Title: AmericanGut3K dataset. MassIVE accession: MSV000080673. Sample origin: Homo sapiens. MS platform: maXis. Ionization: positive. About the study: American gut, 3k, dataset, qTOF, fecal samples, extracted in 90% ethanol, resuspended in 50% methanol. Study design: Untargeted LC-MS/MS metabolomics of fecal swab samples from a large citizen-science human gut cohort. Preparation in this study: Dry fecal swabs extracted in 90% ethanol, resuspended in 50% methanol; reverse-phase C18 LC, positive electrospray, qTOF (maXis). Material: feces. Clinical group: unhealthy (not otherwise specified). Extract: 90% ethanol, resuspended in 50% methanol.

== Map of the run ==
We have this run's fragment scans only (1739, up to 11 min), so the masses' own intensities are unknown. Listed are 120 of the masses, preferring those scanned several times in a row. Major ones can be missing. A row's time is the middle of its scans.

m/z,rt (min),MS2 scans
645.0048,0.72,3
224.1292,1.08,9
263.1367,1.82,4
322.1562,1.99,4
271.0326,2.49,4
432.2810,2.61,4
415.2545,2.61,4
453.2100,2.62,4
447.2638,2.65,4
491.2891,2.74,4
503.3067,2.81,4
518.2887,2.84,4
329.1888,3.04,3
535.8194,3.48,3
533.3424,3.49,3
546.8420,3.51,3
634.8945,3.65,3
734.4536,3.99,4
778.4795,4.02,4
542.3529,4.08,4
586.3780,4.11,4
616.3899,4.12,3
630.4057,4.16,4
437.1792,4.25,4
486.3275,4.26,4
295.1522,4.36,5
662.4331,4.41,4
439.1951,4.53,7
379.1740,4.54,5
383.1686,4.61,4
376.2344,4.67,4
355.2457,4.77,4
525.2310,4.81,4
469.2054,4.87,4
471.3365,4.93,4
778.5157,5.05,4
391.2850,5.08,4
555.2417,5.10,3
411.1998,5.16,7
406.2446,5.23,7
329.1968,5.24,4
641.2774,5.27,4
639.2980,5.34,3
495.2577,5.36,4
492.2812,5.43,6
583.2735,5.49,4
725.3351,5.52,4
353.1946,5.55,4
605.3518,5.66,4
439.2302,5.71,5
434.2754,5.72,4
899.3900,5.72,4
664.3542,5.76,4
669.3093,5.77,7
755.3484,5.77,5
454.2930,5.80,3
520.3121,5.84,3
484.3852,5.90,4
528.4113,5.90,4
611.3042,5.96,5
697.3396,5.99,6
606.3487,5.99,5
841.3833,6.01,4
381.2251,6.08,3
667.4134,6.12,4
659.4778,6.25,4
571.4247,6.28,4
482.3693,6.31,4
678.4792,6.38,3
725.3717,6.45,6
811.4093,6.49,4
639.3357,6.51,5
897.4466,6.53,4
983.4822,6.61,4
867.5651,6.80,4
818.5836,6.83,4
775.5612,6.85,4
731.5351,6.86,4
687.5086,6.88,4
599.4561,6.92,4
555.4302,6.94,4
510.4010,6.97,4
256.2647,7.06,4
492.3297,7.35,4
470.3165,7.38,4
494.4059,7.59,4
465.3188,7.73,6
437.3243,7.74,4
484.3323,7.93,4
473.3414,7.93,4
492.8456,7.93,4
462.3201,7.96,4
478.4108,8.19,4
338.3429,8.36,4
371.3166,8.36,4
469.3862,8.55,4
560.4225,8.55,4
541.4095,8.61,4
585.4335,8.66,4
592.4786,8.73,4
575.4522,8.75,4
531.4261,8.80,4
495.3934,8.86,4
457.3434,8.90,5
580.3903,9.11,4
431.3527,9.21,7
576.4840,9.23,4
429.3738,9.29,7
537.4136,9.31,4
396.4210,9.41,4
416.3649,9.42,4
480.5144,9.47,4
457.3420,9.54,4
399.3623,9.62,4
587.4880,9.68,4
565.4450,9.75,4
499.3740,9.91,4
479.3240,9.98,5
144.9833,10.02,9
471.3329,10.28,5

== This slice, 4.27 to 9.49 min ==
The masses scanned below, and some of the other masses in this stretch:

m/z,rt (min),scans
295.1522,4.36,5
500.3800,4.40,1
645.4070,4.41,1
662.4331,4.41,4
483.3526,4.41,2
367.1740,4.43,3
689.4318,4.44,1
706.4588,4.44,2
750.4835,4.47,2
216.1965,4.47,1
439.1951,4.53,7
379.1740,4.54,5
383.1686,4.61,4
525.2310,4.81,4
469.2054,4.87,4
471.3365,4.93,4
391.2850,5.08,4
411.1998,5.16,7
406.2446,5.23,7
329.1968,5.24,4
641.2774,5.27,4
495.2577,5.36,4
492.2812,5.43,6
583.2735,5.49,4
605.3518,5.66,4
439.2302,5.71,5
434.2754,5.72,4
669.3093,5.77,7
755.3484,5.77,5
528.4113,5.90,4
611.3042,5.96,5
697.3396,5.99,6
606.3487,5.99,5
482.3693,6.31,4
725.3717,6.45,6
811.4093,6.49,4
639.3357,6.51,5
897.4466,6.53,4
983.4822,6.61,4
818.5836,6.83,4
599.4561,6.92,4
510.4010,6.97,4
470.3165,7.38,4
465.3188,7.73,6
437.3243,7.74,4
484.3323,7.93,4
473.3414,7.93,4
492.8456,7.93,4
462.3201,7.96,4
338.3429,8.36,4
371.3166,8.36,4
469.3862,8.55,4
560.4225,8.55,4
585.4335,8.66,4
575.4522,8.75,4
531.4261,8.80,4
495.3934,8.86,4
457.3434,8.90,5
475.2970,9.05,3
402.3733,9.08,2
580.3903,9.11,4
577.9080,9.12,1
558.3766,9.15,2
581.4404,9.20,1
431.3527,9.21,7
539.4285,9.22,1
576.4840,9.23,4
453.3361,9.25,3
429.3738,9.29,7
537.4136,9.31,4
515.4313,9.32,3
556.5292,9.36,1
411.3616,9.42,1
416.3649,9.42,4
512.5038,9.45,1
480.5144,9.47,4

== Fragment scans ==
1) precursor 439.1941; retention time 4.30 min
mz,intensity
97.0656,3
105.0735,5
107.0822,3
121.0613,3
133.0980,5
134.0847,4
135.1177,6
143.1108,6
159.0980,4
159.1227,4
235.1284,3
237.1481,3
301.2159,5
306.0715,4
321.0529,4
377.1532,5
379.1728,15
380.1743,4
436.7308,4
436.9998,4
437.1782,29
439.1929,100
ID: Best ion formula, uncertain: C20H32NaO9+.

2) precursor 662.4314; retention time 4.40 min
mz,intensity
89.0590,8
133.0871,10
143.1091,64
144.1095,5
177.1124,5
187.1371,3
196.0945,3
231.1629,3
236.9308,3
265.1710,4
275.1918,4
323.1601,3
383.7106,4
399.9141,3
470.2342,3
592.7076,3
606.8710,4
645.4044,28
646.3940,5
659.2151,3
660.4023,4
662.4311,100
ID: Ion formula C30H64NO14+; adduct and structure open.

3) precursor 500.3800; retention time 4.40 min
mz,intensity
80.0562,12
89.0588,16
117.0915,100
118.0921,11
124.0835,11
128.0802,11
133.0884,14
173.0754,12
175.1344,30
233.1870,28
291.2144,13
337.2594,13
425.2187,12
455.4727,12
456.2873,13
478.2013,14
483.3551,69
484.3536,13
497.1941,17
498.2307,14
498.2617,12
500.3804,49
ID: Best ion formula, uncertain: C24H54NO9+.

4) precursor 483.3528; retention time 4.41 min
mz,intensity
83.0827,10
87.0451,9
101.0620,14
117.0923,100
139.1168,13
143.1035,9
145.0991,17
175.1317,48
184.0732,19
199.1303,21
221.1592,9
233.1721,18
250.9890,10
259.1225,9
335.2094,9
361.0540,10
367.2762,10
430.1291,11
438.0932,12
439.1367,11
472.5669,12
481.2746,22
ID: Ion formula C24H51O9+; adduct and structure open. This scan alone may not settle the call.

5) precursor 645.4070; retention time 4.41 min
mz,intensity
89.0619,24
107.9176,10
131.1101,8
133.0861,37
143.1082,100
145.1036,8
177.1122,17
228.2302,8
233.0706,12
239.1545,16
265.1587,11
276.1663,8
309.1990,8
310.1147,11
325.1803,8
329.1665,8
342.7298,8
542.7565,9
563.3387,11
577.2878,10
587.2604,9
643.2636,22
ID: Ion formula C30H61O14+; adduct and structure open. This scan alone may not settle the call. Much of the strong signal is not assigned to this ion.

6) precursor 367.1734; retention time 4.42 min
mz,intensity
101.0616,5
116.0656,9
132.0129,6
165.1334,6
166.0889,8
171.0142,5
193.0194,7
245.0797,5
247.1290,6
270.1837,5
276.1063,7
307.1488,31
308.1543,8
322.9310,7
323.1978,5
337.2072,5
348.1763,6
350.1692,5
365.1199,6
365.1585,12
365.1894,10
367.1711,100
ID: Best ion formula, uncertain: C17H28NaO7+. This scan alone may not settle the call.

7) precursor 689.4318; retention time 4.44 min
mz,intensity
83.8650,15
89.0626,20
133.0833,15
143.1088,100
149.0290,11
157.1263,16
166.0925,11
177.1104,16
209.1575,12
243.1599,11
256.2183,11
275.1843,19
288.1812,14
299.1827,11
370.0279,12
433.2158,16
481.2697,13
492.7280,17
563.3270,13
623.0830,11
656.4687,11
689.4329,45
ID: Best ion formula, uncertain: C32H65O15+. This ion alone may not settle the call. Much of the strong signal is not assigned to this ion.

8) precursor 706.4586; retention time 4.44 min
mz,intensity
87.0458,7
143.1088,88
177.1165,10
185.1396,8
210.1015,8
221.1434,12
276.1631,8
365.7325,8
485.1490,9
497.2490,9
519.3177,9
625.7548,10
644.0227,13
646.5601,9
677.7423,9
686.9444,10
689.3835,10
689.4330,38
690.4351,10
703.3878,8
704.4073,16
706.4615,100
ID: Best ion formula, uncertain: C32H68NO15+. This scan alone may not settle the call.

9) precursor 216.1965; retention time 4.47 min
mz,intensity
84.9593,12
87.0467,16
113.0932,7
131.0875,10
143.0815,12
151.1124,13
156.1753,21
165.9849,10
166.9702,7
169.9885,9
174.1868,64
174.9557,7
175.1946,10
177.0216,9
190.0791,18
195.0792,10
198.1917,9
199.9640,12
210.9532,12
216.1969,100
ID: Ion formula C12H26NO2+; adduct and structure open. This scan alone may not settle the call.

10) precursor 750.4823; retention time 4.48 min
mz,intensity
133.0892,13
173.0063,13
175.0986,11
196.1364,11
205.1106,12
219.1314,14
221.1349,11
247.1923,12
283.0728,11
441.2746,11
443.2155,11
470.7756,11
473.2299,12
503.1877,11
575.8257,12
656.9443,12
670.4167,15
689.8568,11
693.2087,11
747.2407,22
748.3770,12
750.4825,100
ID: Best ion formula, uncertain: C34H72NO16+. This scan alone may not settle the call.

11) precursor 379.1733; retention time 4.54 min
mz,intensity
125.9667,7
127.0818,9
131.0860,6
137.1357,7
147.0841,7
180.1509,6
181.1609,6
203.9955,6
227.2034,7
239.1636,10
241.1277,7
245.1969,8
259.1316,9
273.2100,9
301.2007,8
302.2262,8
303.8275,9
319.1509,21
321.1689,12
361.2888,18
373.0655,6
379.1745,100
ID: Best ion formula, uncertain: C20H27O7+. This scan alone may not settle the call.

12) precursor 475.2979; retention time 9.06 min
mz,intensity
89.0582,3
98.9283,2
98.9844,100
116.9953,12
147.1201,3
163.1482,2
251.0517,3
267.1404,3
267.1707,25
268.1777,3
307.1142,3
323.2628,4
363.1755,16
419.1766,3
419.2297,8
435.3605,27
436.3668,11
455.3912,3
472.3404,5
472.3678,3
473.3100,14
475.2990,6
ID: Best ion formula, uncertain: C28H44O4P+. This scan alone may not settle the call.
Assigned peaks: 98.9844 H4O4P+; 267.1707 C12H28O4P+; 475.2990 precursor
Possible structures for C28H43O4P [M+H]+ (probability): CC(C)(C)CC(C)(C)c1ccc(OP(=O)(O)Oc2ccc(C(C)(C)CC(C)(C)C)cc2)cc1: 12%; bis(2,4-ditert-butylphenyl) hydrogen phosphate, CC(C)(C)c1ccc(OP(=O)(O)Oc2ccc(C(C)(C)C)cc2C(C)(C)C)c(C(C)(C)C)c1: 4%; other: 84%

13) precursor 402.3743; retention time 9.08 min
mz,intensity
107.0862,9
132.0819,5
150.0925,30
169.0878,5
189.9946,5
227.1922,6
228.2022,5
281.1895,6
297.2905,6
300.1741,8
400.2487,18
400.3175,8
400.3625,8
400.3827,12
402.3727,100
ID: Best ion formula, uncertain: C27H48NO+. This scan alone may not settle the call.

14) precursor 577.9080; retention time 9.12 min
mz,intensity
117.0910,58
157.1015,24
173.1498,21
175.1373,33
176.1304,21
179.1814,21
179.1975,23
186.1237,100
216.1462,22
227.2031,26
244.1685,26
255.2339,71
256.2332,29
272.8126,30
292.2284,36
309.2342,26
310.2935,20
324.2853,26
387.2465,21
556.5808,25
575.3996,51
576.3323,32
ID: Small ions: 157.1015 C12H13+, 117.0910 C6H13O2+.

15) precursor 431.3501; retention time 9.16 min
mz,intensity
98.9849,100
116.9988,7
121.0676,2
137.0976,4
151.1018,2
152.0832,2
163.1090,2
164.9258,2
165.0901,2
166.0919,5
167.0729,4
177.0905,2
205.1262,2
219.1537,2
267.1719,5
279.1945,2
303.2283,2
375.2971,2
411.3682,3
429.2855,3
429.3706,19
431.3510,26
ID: Best ion formula, uncertain: C28H47O3+. This scan alone may not settle the call. Much of the strong signal is not assigned to this ion.

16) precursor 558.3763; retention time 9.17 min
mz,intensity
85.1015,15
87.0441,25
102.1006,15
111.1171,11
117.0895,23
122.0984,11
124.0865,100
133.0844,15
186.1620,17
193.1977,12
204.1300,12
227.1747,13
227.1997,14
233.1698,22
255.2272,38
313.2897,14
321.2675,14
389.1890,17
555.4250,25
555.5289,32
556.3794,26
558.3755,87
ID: Small ions: 111.1171 C8H15+, 87.0441 C4H7O2+, 85.1015 C6H13+.

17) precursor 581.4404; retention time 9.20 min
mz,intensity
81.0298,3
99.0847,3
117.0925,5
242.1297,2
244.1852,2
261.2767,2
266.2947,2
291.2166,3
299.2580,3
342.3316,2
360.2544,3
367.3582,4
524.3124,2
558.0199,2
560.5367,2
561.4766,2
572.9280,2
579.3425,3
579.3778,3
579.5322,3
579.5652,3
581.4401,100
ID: Best ion formula, uncertain: C32H62NaO7+. This scan alone may not settle the call.

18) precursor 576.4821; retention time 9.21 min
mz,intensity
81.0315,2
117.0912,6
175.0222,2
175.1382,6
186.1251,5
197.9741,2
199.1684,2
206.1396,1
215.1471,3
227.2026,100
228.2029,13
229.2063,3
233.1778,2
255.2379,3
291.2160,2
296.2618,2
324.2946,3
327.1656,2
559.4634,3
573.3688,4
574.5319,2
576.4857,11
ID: Best ion formula, uncertain: C32H66NO7+. This scan alone may not settle the call.

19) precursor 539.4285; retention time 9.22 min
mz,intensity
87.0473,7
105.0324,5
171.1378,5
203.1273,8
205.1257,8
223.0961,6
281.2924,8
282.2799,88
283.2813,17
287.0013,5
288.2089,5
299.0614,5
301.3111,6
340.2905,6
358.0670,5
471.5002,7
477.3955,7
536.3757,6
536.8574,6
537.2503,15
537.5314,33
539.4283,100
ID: Best ion formula, uncertain: C30H60NaO6+. This ion alone may not settle the call. Much of the strong signal is not assigned to this ion.

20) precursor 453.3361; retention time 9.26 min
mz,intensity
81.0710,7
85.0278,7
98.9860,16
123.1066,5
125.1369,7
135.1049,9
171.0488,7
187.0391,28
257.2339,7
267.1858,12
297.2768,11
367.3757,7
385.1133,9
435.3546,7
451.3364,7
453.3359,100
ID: Best ion formula, uncertain: C30H45O3+.

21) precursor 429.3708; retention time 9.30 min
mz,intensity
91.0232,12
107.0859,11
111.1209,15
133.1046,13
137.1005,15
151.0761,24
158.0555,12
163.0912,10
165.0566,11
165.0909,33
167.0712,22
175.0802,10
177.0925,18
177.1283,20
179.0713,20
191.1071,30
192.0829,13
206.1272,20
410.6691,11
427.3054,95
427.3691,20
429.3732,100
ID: Ion formula C29H49O2+; adduct and structure open. This scan alone may not settle the call.

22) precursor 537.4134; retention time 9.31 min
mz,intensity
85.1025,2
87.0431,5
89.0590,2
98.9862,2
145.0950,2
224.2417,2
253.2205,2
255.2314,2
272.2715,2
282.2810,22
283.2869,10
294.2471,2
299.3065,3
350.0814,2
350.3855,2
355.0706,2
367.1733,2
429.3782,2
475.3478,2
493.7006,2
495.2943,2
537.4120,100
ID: Best ion formula, uncertain: C30H58NaO6+. This ion alone may not settle the call.

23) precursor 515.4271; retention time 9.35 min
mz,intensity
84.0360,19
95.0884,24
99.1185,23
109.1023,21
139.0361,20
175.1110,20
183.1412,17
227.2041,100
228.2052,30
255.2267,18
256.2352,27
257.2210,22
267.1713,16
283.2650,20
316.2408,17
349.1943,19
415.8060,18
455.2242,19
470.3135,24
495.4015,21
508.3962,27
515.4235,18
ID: Best ion formula, uncertain: C30H59O6+. This scan alone may not settle the call. Much of the strong signal is not assigned to this ion.

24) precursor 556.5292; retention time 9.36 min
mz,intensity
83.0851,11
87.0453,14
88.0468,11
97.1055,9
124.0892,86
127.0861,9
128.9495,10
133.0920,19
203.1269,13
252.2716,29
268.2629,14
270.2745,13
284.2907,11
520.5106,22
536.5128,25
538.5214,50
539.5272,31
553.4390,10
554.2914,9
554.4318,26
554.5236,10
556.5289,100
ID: Best ion formula, uncertain: C34H70NO4+.

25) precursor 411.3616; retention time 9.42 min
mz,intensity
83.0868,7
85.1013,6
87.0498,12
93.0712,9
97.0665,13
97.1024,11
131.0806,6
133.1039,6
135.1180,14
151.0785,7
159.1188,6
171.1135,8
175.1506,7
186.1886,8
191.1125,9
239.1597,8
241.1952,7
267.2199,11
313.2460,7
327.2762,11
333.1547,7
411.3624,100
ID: Best ion formula, uncertain: C29H47O+.

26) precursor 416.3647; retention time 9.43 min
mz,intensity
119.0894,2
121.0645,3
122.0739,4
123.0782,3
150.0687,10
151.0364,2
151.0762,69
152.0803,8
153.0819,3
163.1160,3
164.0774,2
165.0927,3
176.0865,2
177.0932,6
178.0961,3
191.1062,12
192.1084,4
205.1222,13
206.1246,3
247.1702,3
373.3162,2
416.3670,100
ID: Formula candidates: C24H51NO2P+, score 0.08.

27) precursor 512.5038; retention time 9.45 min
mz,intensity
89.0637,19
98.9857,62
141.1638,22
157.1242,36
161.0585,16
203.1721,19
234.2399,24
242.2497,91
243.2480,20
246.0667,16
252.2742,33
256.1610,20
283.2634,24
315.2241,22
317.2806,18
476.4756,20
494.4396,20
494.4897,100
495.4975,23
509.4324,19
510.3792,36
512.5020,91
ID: Tentatively the lipid Cer 32:0;O2 (C32H65NO3, [M+H]+).

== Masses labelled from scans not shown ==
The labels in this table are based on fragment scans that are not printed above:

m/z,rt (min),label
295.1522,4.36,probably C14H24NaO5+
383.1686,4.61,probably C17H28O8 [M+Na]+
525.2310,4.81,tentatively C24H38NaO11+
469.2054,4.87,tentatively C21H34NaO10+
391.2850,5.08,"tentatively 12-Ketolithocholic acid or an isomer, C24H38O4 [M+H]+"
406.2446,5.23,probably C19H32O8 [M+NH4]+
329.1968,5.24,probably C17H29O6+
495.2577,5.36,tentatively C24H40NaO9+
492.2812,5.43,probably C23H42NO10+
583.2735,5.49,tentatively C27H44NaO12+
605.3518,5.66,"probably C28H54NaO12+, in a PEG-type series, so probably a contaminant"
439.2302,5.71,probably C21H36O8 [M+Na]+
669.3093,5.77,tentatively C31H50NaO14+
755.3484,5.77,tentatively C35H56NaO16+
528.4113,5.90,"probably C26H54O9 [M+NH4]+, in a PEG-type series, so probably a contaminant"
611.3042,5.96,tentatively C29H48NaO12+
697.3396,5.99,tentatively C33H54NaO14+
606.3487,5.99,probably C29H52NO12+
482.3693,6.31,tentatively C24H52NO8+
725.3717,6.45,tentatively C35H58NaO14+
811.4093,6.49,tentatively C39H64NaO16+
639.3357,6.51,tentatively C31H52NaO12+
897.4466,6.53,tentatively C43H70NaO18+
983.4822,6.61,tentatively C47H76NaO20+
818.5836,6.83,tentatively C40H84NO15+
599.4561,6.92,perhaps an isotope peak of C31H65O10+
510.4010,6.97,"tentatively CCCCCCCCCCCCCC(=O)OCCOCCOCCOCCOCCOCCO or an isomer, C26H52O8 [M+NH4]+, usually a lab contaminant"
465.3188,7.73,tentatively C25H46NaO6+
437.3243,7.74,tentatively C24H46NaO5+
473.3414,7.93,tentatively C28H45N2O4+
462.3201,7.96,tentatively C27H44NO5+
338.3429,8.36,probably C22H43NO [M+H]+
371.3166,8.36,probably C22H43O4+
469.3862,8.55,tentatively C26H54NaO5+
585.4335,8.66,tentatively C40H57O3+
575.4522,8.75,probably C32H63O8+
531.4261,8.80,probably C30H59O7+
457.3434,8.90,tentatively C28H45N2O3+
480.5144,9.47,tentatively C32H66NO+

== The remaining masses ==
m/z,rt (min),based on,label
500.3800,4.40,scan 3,tentatively C24H54NO9+
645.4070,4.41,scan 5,"probably C30H61O14+ (the spectrum may be mixed), in a PEG-type series, so probably a contaminant"
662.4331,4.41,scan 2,"probably C30H64NO14+, in a PEG-type series, so probably a contaminant"
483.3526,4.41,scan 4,probably C24H51O9+
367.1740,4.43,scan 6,tentatively C17H28NaO7+
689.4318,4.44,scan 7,"tentatively C32H65O15+ (the spectrum may be mixed), in a PEG-type series, so probably a contaminant"
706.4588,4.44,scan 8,"tentatively C32H68NO15+, in a PEG-type series, so probably a contaminant"
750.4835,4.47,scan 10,"tentatively C34H72NO16+, in a PEG-type series, so probably a contaminant"
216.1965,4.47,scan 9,probably C12H26NO2+
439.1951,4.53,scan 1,tentatively C20H32NaO9+
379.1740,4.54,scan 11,tentatively C20H27O7+
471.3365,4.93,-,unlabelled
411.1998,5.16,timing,probably [M+Na]+ of the molecule that gives 406.2446 (C19H32O8)
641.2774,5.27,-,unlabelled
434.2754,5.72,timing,probably [M+NH4]+ of the molecule that gives 439.2302 (C21H36O8)
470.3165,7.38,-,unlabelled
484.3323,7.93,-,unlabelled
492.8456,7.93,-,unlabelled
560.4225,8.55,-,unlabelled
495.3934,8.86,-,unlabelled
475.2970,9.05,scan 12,tentatively C28H44O4P+
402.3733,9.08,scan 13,tentatively C27H48NO+
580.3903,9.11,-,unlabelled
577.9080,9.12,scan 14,unlabelled
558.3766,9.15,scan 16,unlabelled
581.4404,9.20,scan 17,tentatively C32H62NaO7+
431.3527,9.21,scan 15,tentatively C28H47O3+ (the spectrum may be mixed)
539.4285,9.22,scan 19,tentatively C30H60NaO6+ (the spectrum may be mixed)
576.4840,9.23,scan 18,tentatively C32H66NO7+
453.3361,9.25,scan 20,tentatively C30H45O3+
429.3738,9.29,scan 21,probably C29H49O2+
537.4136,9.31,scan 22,tentatively C30H58NaO6+
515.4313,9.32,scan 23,tentatively C30H59O6+ (the spectrum may be mixed)
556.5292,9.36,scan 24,tentatively C34H70NO4+
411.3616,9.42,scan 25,tentatively C29H47O+
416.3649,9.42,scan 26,unlabelled
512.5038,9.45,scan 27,"tentatively Cer 32:0;O2, C32H65NO3 [M+H]+"

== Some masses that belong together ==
- At 5.23 min, 2 masses probably come from one molecule, C19H32O8: 406.2446 [M+NH4]+ and 411.1998 [M+Na]+.
- At 5.71 min, 2 masses probably come from one molecule, C21H36O8: 439.2302 [M+Na]+ and 434.2754 [M+NH4]+.